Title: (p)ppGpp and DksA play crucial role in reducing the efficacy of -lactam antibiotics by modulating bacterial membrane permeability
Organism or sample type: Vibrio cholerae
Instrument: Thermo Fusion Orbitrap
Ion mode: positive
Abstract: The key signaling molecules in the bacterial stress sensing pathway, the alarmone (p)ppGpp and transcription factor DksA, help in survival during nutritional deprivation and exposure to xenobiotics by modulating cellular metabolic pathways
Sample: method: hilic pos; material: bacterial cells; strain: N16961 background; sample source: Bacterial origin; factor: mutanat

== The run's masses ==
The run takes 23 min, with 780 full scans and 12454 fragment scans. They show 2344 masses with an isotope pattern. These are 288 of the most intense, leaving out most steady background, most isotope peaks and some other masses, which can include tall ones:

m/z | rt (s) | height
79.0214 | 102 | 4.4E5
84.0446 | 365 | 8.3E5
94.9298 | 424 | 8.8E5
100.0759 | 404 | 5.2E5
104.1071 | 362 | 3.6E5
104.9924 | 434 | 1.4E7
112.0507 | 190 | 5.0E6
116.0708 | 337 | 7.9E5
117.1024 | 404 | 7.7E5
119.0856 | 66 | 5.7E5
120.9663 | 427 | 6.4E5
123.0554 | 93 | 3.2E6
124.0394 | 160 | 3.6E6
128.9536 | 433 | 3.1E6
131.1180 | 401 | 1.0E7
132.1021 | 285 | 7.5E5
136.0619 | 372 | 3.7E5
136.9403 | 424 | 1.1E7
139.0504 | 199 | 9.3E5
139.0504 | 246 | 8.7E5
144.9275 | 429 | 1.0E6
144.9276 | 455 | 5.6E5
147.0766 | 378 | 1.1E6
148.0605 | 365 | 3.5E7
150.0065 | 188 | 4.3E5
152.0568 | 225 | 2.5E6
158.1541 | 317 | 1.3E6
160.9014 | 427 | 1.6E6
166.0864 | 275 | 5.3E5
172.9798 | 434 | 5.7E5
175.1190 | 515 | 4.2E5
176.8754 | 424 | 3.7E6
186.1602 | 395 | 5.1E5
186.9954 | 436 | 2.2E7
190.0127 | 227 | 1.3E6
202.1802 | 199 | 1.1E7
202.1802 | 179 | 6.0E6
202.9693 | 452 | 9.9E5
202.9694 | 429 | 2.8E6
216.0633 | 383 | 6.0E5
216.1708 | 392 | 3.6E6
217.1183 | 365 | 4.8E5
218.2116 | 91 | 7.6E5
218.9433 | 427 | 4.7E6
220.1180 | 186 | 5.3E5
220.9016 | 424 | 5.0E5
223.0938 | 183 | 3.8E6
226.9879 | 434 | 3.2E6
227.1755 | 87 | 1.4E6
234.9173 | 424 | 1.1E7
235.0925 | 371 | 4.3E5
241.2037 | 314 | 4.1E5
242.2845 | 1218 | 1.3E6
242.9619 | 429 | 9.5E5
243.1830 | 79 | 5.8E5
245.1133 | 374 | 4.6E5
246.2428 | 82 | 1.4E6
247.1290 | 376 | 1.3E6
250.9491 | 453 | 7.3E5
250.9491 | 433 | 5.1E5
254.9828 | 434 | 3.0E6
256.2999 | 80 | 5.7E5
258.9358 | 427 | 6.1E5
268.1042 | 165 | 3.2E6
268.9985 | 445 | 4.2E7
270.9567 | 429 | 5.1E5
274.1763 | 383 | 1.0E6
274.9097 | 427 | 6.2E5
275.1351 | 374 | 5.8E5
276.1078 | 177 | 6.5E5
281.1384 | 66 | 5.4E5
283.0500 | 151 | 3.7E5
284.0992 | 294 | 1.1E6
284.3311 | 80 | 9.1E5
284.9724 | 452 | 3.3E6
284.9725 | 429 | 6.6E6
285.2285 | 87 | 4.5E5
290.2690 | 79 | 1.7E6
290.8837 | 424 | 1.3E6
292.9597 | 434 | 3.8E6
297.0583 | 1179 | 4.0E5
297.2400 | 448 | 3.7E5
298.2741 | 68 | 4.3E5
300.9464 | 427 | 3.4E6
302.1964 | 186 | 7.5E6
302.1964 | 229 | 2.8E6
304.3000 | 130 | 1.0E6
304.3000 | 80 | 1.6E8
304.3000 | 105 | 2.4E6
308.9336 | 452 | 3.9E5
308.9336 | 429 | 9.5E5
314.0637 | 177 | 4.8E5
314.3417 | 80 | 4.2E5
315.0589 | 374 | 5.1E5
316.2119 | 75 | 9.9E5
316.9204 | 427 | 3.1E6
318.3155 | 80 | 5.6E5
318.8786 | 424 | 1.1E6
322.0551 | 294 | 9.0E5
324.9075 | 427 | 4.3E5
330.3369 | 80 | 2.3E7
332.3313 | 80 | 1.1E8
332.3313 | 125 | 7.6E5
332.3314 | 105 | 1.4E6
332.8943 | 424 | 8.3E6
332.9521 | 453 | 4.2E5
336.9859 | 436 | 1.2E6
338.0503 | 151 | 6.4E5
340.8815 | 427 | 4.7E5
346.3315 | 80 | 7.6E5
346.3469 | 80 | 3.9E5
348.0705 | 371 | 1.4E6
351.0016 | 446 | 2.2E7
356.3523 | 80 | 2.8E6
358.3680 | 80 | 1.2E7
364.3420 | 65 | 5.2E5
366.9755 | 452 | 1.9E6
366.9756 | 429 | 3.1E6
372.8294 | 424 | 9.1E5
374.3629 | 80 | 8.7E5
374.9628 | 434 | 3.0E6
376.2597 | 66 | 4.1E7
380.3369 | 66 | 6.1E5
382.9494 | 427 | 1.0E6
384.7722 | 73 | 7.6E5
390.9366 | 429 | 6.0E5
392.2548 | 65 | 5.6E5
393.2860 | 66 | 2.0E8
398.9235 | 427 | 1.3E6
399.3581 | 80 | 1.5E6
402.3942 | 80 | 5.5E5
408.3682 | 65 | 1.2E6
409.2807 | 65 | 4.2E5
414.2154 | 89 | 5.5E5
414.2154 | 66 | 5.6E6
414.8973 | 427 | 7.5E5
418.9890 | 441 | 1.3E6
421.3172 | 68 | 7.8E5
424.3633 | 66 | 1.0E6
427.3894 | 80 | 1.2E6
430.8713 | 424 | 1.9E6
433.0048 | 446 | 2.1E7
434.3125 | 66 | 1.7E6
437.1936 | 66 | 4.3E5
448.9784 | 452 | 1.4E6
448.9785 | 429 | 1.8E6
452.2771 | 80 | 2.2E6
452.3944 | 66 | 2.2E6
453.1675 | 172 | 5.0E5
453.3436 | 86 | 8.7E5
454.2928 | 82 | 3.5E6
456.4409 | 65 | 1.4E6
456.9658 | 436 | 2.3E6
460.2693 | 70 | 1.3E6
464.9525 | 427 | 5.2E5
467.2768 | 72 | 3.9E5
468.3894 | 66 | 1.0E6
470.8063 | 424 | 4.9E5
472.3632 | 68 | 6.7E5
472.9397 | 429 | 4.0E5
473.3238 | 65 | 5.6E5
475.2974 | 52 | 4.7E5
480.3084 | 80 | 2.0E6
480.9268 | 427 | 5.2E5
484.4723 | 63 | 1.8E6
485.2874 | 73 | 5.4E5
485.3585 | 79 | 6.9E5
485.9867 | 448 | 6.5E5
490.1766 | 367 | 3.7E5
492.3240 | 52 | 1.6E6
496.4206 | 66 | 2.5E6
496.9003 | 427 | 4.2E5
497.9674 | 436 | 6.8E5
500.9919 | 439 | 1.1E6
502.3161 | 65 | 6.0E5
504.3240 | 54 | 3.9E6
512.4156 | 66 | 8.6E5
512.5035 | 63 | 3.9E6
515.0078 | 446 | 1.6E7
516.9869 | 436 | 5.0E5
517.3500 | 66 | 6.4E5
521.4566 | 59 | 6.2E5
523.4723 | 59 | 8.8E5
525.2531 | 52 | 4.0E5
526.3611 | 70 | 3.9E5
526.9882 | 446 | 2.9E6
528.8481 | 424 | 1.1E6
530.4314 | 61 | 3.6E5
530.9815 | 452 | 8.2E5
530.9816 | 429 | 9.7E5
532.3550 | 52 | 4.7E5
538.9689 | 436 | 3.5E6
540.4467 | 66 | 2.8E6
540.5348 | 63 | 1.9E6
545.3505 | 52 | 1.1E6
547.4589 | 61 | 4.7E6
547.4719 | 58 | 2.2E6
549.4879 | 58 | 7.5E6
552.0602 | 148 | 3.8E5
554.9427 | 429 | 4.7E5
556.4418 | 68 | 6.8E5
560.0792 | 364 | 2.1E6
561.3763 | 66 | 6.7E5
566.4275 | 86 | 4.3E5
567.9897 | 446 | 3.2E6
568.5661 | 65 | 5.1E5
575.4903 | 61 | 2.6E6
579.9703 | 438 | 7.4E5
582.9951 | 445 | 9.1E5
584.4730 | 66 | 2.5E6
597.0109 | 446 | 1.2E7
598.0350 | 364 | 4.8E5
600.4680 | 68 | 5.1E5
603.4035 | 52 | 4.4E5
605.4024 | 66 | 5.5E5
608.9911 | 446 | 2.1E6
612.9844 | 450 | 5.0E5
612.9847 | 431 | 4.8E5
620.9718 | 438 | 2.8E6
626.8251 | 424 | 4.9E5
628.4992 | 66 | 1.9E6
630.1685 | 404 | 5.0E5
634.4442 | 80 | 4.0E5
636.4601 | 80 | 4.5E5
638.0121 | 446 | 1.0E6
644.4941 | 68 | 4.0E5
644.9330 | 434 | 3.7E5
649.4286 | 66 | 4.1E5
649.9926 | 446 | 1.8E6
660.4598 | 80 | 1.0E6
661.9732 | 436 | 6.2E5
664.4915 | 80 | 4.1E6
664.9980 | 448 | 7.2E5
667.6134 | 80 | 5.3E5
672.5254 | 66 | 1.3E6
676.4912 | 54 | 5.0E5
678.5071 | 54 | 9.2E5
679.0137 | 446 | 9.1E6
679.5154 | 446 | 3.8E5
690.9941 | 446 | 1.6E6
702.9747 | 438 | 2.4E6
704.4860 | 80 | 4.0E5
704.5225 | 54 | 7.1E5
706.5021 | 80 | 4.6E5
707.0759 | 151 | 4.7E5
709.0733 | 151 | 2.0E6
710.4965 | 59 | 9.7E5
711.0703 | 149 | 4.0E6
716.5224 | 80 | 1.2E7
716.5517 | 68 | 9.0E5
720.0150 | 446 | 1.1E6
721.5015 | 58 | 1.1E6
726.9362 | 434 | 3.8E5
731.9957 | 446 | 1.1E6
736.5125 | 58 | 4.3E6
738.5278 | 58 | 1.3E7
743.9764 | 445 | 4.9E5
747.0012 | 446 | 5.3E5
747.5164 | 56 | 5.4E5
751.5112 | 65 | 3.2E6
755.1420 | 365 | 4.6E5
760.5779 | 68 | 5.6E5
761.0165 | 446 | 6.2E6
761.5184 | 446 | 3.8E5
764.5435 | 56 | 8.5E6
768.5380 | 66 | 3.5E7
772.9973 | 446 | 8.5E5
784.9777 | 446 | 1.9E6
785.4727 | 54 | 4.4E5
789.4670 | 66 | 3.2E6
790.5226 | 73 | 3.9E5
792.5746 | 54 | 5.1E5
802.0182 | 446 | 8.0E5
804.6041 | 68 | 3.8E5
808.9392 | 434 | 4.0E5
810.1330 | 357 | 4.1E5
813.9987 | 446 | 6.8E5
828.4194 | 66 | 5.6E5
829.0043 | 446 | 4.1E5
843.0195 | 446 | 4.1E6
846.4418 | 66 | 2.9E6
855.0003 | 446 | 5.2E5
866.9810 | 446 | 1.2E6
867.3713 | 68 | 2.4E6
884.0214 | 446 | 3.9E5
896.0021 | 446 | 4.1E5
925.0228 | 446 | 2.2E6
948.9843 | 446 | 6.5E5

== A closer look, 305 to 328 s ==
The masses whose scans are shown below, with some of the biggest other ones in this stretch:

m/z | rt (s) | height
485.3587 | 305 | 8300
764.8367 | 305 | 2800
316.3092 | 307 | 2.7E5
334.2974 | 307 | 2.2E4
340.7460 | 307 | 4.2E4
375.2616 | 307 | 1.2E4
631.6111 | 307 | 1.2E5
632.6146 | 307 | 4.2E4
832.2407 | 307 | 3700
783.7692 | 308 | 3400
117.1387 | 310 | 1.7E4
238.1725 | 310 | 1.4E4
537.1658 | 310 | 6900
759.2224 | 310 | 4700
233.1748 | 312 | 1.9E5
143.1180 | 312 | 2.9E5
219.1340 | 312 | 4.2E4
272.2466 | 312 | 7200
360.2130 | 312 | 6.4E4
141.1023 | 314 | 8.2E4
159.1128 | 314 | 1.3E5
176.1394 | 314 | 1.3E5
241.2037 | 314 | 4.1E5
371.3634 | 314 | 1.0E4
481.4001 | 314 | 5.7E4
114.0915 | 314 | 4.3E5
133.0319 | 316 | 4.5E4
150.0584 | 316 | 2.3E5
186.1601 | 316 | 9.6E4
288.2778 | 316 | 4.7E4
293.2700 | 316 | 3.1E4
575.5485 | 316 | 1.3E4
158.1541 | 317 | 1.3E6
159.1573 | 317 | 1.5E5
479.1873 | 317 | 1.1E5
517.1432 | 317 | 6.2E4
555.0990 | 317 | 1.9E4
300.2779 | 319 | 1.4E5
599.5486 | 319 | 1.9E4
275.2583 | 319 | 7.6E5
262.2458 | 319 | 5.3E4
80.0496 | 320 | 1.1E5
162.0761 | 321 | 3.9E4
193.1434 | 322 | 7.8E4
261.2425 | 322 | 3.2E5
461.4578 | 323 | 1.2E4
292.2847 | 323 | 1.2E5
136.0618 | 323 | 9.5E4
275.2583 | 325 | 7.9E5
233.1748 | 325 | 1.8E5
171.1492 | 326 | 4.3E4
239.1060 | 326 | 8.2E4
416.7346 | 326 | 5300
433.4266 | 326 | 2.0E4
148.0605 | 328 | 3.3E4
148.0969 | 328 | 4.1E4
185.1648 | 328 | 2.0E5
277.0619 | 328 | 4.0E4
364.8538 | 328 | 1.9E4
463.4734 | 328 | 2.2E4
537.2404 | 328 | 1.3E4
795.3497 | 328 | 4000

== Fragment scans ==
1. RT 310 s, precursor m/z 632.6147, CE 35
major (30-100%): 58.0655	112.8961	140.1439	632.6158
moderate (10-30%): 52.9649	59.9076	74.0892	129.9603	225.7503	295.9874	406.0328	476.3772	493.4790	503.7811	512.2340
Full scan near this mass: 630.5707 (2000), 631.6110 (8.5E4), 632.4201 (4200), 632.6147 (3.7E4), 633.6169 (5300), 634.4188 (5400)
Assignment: No annotation.

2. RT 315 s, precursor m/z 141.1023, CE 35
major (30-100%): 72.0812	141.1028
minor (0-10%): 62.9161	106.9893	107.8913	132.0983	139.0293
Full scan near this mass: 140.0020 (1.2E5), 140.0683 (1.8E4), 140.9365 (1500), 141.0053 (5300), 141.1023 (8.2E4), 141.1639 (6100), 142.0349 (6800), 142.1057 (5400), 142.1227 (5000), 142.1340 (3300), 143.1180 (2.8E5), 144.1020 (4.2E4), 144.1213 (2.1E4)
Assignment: Composition C7H13N2O+; not identified further.
Peak assignments: 141.1028: precursor; 72.0812: C4H10N+ loss of C3H3NO

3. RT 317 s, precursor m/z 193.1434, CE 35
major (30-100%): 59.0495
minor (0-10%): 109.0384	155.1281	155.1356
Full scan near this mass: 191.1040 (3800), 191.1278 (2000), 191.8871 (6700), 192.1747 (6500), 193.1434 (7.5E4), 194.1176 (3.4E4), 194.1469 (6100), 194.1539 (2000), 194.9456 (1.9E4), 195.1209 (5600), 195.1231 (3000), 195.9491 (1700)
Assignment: Composition C9H21O4+; not identified further.
Peak assignments: 59.0495: C3H7O+ loss of C6H14O3

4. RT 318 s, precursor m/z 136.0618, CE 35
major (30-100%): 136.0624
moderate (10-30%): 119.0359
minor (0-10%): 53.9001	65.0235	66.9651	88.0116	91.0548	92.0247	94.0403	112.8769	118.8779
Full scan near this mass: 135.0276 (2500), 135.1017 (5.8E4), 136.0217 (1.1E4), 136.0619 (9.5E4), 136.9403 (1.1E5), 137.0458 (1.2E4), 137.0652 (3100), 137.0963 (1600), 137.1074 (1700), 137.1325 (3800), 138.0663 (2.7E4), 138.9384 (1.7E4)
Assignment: Composition C5H6N5+; not identified further. Class: Imidazopyrimidines.
Peak assignments: 136.0624: precursor; 119.0359: C5H3N4+ loss of NH3; 94.0403: C4H4N3+ loss of CH2N2; 92.0247: C4H2N3+ loss of CH4N2

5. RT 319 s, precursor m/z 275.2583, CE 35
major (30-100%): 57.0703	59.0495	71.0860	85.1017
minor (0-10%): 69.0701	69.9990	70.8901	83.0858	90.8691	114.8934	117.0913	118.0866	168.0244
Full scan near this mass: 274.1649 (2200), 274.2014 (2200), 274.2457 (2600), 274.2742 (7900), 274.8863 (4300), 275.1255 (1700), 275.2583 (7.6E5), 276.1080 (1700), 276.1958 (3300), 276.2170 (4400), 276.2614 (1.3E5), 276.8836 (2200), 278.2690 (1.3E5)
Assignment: Ion C16H35O3+, likely [M+H]+ of C16H34O3; structure open.
Possible structures for C16H34O3 [M+H]+ (probability): 1-(1-decoxypropan-2-yloxy)propan-2-ol, CCCCCCCCCCOCC(C)OCC(C)O 0.11; CC(C)CCCC(C)CCOCC(C)OCC(C)O (in silico) 0.08; none of these 0.81
Peak assignments: 117.0913: C6H13O2+ loss of C10H22O; 85.1017: C6H13+ loss of C10H22O3; 71.0860: C5H11+; 69.0701: C5H9+; 59.0495: C3H7O+; 57.0703: C4H9+

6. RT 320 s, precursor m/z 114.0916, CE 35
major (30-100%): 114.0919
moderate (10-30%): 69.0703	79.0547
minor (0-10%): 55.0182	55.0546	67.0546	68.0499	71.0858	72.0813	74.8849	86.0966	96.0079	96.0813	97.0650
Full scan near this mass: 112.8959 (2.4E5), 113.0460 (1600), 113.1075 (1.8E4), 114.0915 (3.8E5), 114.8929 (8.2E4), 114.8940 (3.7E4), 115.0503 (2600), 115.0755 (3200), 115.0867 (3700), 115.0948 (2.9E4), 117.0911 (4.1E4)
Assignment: Composition C6H12NO+; not identified further.
Peak assignments: 114.0919: precursor; 97.0650: C6H9O+ loss of NH3; 96.0813: C6H10N+ loss of H2O; 86.0966: C5H12N+ loss of CO; 79.0547: C6H7+ loss of H2O + NH3; 72.0813: C4H10N+ loss of C2H2O; 71.0858: C5H11+ loss of HNCO; 69.0703: C5H9+ loss of CH3NO; 68.0499: C4H6N+ loss of C2H6O; 67.0546: C5H7+ loss of CH5NO; 55.0546: C4H7+ loss of C2H5NO; 55.0182: C3H3O+ loss of C3H9N

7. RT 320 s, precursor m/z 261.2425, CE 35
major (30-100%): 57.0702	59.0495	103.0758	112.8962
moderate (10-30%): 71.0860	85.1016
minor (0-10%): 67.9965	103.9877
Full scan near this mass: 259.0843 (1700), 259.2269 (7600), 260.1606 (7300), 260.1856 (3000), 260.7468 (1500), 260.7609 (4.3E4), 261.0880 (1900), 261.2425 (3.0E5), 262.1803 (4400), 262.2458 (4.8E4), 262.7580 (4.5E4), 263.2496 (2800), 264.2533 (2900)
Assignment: Ion C15H33O3+, likely [M+H]+ of C15H32O3; structure open. Class: Organooxygen compounds.
Possible structures for C15H32O3 [M+H]+ (probability): 1-[2-(2-methoxyethoxy)ethoxy]decane, CCCCCCCCCCOCCOCCOC 0.45; none of these 0.55
Peak assignments: 103.0758: C5H11O2+ loss of C10H22O; 85.1016: C6H13+ loss of C9H20O3; 71.0860: C5H11+ loss of C10H22O3; 59.0495: C3H7O+; 57.0702: C4H9+

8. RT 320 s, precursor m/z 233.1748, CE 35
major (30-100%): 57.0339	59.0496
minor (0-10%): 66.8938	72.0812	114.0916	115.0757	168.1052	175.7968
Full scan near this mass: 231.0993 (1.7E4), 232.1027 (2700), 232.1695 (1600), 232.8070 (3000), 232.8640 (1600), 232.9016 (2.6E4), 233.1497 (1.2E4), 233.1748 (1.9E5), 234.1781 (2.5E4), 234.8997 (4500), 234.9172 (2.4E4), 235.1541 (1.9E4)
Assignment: Composition C12H25O4+; not identified further.
Possible structures (probability): C=CCOCC(C)OCC(C)OCC(C)O as [M+H]+ 0.15; Tetrapropylene glycol, CC(O)COC(C)COC(C)COC(C)CO as [M+H-H2O]+ 0.05; none of these 0.80
Peak assignments: 115.0757: C6H11O2+ loss of C6H14O2; 59.0496: C3H7O+ loss of C9H18O3; 57.0339: C3H5O+ loss of C9H20O3

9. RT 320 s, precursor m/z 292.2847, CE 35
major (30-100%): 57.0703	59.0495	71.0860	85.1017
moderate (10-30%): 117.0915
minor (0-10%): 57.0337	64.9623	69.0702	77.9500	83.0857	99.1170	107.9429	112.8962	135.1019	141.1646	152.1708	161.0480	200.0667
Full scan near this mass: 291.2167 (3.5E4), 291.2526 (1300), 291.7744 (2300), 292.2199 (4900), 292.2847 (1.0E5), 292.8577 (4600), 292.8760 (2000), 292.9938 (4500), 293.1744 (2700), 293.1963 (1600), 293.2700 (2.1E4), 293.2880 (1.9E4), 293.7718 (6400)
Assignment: Ion C16H38NO3+, likely [M+NH4]+ of C16H34O3; structure open.
Peak assignments: 135.1019: C6H15O3+ loss of C10H23N; 117.0915: C6H13O2+; 85.1017: C6H13+; 71.0860: C5H11+; 69.0702: C5H9+; 59.0495: C3H7O+; 57.0703: C4H9+

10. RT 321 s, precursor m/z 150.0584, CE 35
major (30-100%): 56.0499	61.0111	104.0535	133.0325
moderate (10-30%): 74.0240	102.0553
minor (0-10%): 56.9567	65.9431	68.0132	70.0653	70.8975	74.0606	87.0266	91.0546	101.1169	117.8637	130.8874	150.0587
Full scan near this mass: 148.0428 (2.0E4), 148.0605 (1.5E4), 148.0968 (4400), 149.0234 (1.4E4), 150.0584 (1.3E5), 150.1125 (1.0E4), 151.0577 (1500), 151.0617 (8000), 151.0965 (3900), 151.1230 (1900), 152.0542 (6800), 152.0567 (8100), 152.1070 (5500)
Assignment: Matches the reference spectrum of Methionine. Formula C5H11NO2S, ion [M+H]+, structure CSCCC(N)C(=O)O. Belongs to Organic acids and derivatives > Carboxylic acids and derivatives.
Peak assignments: 150.0587: precursor; 133.0325: C5H9O2S+ loss of NH3; 104.0535: C4H10NS+ loss of CH2O2; 102.0553: C4H8NO2+ loss of CH4S; 87.0266: C4H7S+ loss of CH5NO2; 74.0606: C3H8NO+ loss of C2H4OS; 74.0240: C2H4NO2+ loss of C3H8S; 61.0111: C2H5S+ loss of C3H7NO2; 56.0499: C3H6N+ loss of C2H6O2S

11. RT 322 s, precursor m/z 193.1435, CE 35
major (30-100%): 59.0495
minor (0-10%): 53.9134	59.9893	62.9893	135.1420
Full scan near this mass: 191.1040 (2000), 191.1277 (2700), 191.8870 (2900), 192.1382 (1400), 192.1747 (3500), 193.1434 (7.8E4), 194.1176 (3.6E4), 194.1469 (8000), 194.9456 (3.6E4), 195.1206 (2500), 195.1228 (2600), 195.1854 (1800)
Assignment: Composition C9H21O4+; not identified further.
Peak assignments: 59.0495: C3H7O+ loss of C6H14O3

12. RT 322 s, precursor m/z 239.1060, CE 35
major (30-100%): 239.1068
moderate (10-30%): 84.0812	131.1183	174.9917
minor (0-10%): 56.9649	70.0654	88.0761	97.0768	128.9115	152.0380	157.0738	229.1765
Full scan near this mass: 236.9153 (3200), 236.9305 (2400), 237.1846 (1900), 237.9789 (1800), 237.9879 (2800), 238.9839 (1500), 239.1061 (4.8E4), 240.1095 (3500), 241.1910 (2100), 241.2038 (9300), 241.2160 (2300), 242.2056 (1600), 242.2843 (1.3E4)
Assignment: 4-(2-Hydroxyethyl)-1-piperazineethanesulfonic acid, O=S(=O)(O)CCN1CCN(CCO)CC1 or a close isomer (C8H18N2O4S, [M+H]+). Class: Diazinanes.
Possible structures for C8H18N2O4S [M+H]+ (probability): 4-(2-Hydroxyethyl)-1-piperazineethanesulfonic acid, O=S(=O)(O)CCN1CCN(CCO)CC1 0.44; none of these 0.56
Peak assignments: 239.1068: precursor; 152.0380: C4H10NO3S+ loss of C4H9NO; 131.1183: C6H15N2O+ loss of C2H4O3S; 97.0768: C5H9N2+; 88.0761: C4H10NO+ loss of C4H9NO3S; 84.0812: C5H10N+ loss of C3H9NO4S; 70.0654: C4H8N+ loss of C4H11NO4S

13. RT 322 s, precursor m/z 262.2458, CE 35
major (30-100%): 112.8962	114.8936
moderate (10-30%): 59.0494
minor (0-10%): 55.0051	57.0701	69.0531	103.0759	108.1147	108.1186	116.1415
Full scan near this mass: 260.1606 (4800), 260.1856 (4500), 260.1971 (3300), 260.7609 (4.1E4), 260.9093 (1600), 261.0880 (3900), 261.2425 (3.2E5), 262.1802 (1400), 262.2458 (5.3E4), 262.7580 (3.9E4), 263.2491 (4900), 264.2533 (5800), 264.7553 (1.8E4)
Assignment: Composition C15H33O3+; not identified further. What was isolated is the M+1 isotope of that ion.

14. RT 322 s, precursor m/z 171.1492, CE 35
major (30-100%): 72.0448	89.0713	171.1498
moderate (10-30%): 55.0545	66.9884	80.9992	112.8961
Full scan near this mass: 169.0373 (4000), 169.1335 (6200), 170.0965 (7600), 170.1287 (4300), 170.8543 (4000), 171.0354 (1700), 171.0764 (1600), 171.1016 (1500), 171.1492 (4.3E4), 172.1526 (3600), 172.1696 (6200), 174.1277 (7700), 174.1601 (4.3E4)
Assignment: Ion C9H19N2O+, likely [M+H]+ of C9H18N2O; structure open.
Possible structures for C9H18N2O [M+H]+ (probability): 3-Cyclohexyl-1,1-dimethylurea, CN(C)C(=O)NC1CCCCC1 0.19; none of these 0.81
Peak assignments: 171.1498: precursor; 89.0713: C3H9N2O+ loss of C6H10; 72.0448: C3H6NO+ loss of C6H13N; 55.0545: C4H7+ loss of C5H12N2O

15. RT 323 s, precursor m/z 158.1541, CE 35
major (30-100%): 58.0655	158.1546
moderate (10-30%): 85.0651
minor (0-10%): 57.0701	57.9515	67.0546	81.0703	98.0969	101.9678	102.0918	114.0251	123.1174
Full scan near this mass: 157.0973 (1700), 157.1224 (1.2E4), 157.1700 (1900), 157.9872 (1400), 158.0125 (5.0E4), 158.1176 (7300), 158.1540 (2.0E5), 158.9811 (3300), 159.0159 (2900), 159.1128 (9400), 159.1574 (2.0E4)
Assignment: Likely 2,2,6,6-Tetramethyl-4-piperidinol, CC1(C)CC(O)CC(C)(C)N1 (C9H19NO, [M+H]+).
Possible structures for C9H19NO [M+H]+ (probability): 2,2,6,6-Tetramethyl-4-piperidinol, CC1(C)CC(O)CC(C)(C)N1 0.76; none of these 0.24
Peak assignments: 158.1546: precursor; 123.1174: C9H15+ loss of H2O + NH3; 102.0918: C5H12NO+ loss of C4H8; 98.0969: C6H12N+ loss of C3H8O; 85.0651: C5H9O+ loss of C4H11N; 81.0703: C6H9+; 67.0546: C5H7+; 58.0655: C3H8N+ loss of C6H12O; 57.0701: C4H9+ loss of C5H11NO

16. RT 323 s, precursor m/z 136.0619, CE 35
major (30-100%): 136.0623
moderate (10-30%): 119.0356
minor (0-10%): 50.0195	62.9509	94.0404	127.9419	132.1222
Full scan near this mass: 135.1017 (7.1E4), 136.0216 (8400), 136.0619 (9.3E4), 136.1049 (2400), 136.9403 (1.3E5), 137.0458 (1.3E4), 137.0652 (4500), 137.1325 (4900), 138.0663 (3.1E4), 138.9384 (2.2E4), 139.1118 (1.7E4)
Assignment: Composition C5H6N5+; not identified further. Class: Imidazopyrimidines.
Peak assignments: 136.0623: precursor; 119.0356: C5H3N4+ loss of NH3; 94.0404: C4H4N3+ loss of CH2N2

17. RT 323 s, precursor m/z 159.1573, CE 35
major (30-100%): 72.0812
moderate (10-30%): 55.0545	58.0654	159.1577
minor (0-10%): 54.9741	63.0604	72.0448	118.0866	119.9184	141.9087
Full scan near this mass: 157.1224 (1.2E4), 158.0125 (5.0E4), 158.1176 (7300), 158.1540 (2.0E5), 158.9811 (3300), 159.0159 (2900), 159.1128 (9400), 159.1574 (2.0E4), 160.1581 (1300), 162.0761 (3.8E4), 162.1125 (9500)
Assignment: Ion C9H20NO+, likely [M+H]+ of C9H19NO; structure open. What was isolated is the M+1 isotope of that ion.

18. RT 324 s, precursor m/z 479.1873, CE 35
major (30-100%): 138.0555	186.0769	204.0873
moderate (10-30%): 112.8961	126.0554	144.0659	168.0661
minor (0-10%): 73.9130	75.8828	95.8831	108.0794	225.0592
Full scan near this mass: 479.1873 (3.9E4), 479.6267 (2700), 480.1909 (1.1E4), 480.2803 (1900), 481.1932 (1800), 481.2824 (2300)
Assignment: [M+H-H2O]+ of C19H32N2O13; probably (NAG)(NAM)-None, CC(=O)NC1C(OC2C(CO)OC(O)C(NC(C)=O)C2OC(C)C(=O)O)OC(CO)C(O)C1O or a near isomer. Class: Organooxygen compounds.
Possible structures (probability): (NAG)(NAM)-None, CC(=O)NC1C(OC2C(CO)OC(O)C(NC(C)=O)C2OC(C)C(=O)O)OC(CO)C(O)C1O as [M+H-H2O]+ 0.48; (NAG)(anNAM)-None, CC(=O)NC1C(OC2C3COC(O3)C(NC(C)=O)C2OC(C)C(=O)O)OC(CO)C(O)C1O as [M+H]+ 0.07; beta-MurNAc-(1->4)-GlcpNAc, CC(=O)NC1C(O)OC(CO)C(OC2OC(CO)C(O)C(OC(C)C(=O)O)C2NC(C)=O)C1O as [M+H-H2O]+ 0.07; CC(=O)NC1C(OC(=O)C(C)OC2C(O)C(CO)OC(O)C2NC(C)=O)OC(CO)C(O)C1O as [M+H-H2O]+ 0.03; none of these 0.35
Peak assignments: 204.0873: C8H14NO5+; 186.0769: C8H12NO4+; 168.0661: C8H10NO3+; 144.0659: C6H10NO3+; 138.0555: C7H8NO2+; 126.0554: C6H8NO2+

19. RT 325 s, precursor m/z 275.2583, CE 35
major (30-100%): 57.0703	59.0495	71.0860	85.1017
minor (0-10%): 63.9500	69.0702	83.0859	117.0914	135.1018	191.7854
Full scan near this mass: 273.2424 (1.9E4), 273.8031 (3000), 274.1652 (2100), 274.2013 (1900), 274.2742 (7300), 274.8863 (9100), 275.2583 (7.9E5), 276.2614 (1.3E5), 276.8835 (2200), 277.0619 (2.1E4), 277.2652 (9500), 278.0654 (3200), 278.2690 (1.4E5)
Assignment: Ion C16H35O3+, likely [M+H]+ of C16H34O3; structure open.
Possible structures for C16H34O3 [M+H]+ (probability): 1-(1-decoxypropan-2-yloxy)propan-2-ol, CCCCCCCCCCOCC(C)OCC(C)O 0.11; CC(C)CCCC(C)CCOCC(C)OCC(C)O (in silico) 0.08; none of these 0.81
Peak assignments: 117.0914: C6H13O2+ loss of C10H22O; 85.1017: C6H13+ loss of C10H22O3; 71.0860: C5H11+; 69.0702: C5H9+; 59.0495: C3H7O+; 57.0703: C4H9+

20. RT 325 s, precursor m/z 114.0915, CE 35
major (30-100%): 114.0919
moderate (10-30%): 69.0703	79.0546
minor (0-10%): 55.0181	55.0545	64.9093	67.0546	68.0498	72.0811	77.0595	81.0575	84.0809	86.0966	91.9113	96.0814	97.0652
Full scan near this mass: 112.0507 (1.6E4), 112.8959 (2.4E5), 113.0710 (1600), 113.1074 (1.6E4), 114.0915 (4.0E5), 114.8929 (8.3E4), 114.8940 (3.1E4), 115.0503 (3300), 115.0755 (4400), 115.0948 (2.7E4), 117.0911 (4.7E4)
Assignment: Composition C6H12NO+; not identified further.
Peak assignments: 114.0919: precursor; 97.0652: C6H9O+ loss of NH3; 96.0814: C6H10N+ loss of H2O; 86.0966: C5H12N+ loss of CO; 84.0809: C5H10N+ loss of CH2O; 79.0546: C6H7+ loss of H2O + NH3; 72.0811: C4H10N+ loss of C2H2O; 69.0703: C5H9+ loss of CH3NO; 68.0498: C4H6N+ loss of C2H6O; 67.0546: C5H7+ loss of CH5NO; 55.0545: C4H7+ loss of C2H5NO; 55.0181: C3H3O+ loss of C3H9N

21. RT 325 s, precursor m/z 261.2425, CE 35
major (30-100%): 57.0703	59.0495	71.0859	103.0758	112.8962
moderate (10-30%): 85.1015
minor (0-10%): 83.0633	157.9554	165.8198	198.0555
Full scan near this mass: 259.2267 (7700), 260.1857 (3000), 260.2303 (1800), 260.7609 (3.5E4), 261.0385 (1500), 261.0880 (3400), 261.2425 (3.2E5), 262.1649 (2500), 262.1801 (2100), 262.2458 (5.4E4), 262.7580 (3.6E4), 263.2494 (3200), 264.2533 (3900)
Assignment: Ion C15H33O3+, likely [M+H]+ of C15H32O3; structure open. Class: Organooxygen compounds.
Possible structures for C15H32O3 [M+H]+ (probability): 1-[2-(2-methoxyethoxy)ethoxy]decane, CCCCCCCCCCOCCOCCOC 0.45; none of these 0.55
Peak assignments: 103.0758: C5H11O2+ loss of C10H22O; 85.1015: C6H13+ loss of C9H20O3; 71.0859: C5H11+ loss of C10H22O3; 59.0495: C3H7O+; 57.0703: C4H9+

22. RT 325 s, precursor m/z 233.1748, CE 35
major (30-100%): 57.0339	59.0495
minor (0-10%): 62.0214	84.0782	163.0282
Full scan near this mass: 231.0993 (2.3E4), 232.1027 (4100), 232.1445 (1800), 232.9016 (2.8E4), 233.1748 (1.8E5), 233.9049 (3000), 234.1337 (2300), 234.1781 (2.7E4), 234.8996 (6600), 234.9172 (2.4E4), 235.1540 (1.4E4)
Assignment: Composition C12H25O4+; not identified further.
Possible structures (probability): 3-[3-(3-prop-2-enoxypropoxy)propoxy]propan-1-ol, C=CCOCCCOCCCOCCCO as [M+H]+ 0.05; Tetrapropylene glycol, CC(O)COC(C)COC(C)COC(C)CO as [M+H-H2O]+ 0.05; CC=COC(C)COCC(C)OCC(C)O as [M+H]+ (in silico) 0.04; none of these 0.86
Peak assignments: 59.0495: C3H7O+ loss of C9H18O3; 57.0339: C3H5O+ loss of C9H20O3

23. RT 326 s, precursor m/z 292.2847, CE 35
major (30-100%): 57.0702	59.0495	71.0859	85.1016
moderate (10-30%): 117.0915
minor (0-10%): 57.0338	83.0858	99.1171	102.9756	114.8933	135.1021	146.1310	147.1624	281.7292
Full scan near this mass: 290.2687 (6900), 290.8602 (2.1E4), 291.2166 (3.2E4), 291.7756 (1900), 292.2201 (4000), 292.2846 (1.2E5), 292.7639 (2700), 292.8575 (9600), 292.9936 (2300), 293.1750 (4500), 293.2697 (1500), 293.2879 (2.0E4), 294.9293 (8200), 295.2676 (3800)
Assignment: Ion C16H38NO3+, likely [M+NH4]+ of C16H34O3; structure open.
Peak assignments: 135.1021: C6H15O3+ loss of C10H23N; 117.0915: C6H13O2+; 85.1016: C6H13+; 71.0859: C5H11+; 59.0495: C3H7O+; 57.0702: C4H9+

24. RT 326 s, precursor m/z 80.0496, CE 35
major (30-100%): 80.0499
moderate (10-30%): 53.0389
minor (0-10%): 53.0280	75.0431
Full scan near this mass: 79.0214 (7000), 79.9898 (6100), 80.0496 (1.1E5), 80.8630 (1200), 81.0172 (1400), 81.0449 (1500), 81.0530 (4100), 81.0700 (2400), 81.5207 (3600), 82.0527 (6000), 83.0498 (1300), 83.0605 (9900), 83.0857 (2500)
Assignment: Composition C5H6N+; not identified further.
Peak assignments: 80.0499: precursor; 53.0389: C4H5+ loss of HCN

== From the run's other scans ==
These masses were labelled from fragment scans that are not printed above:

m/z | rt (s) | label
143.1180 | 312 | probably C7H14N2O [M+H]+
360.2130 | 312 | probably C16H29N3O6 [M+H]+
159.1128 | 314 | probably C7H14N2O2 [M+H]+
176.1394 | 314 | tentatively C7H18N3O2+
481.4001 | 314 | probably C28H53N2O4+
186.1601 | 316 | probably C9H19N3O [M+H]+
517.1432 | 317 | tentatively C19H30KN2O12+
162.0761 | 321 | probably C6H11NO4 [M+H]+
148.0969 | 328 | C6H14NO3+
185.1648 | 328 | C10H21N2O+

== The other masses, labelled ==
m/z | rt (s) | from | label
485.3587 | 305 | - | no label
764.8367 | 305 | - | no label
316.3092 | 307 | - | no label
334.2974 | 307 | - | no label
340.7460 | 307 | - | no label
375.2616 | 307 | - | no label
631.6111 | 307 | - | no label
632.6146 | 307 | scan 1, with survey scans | probably an isotope peak of 631.6111
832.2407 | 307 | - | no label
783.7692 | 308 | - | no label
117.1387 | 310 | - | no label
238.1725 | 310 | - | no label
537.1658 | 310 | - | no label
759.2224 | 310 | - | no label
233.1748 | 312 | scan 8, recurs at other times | C12H25O4+ (perhaps background, or a peak's tail)
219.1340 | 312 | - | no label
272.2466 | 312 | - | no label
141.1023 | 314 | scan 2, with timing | probably [M+H-H2O]+ of the molecule that gives 159.1128 (C7H14N2O2)
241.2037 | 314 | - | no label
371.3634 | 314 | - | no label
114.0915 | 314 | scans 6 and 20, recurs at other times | C6H12NO+ (perhaps background, or a peak's tail)
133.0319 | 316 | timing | probably [M+H-NH3]+ of the molecule that gives 150.0584 (putatively Methionine)
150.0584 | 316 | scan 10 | putatively Methionine, C5H11NO2S [M+H]+
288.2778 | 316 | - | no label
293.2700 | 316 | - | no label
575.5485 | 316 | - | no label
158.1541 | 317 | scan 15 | likely 2,2,6,6-Tetramethyl-4-piperidinol, C9H19NO [M+H]+, usually a lab contaminant
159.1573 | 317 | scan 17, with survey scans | probably an isotope peak of 158.1541
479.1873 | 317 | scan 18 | likely (NAG)(NAM)-None or an isomer, C19H32N2O13 [M+H-H2O]+
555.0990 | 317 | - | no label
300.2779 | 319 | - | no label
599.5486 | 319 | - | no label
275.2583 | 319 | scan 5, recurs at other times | probably C16H34O3 [M+H]+ (perhaps background, or a peak's tail)
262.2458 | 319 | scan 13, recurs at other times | perhaps an isotope peak of C15H33O3+ (perhaps background, or a peak's tail)
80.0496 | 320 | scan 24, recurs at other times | C5H6N+ (perhaps background, or a peak's tail)
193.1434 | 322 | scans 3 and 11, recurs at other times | C9H21O4+ (perhaps background, or a peak's tail)
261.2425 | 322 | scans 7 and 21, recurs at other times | probably C15H32O3 [M+H]+ (perhaps background, or a peak's tail)
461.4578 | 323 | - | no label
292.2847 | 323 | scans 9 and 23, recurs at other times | probably C16H34O3 [M+NH4]+ (perhaps background, or a peak's tail)
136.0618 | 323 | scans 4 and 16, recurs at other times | C5H6N5+ (perhaps background, or a peak's tail)
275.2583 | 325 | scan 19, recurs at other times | probably C16H34O3 [M+H]+ (perhaps background, or a peak's tail)
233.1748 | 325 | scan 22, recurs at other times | C12H25O4+ (perhaps background, or a peak's tail)
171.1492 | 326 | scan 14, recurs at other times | probably C9H18N2O [M+H]+ (perhaps background, or a peak's tail)
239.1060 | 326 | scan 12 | 4-(2-Hydroxyethyl)-1-piperazineethanesulfonic acid or an isomer, C8H18N2O4S [M+H]+, usually a lab contaminant
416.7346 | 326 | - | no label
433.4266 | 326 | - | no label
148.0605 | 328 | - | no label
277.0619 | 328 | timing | probably [M+K]+ of the molecule that gives 239.1060 (C8H18N2O4S), usually a lab contaminant
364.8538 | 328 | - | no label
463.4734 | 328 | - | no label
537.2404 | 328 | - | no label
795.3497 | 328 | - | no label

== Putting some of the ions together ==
- At 314 s, 2 masses probably come from one molecule, C7H14N2O2: 159.1128 [M+H]+ and 141.1023 [M+H-H2O]+.
- At 316 s, 2 masses probably come from one molecule, putatively Methionine (C5H11NO2S): 150.0584 [M+H]+ and 133.0319 [M+H-NH3]+.
- At 326 s, 2 masses probably come from one molecule, 4-(2-Hydroxyethyl)-1-piperazineethanesulfonic acid or an isomer (C8H18N2O4S), usually a lab contaminant: 239.1060 [M+H]+ and 277.0619 [M+K]+.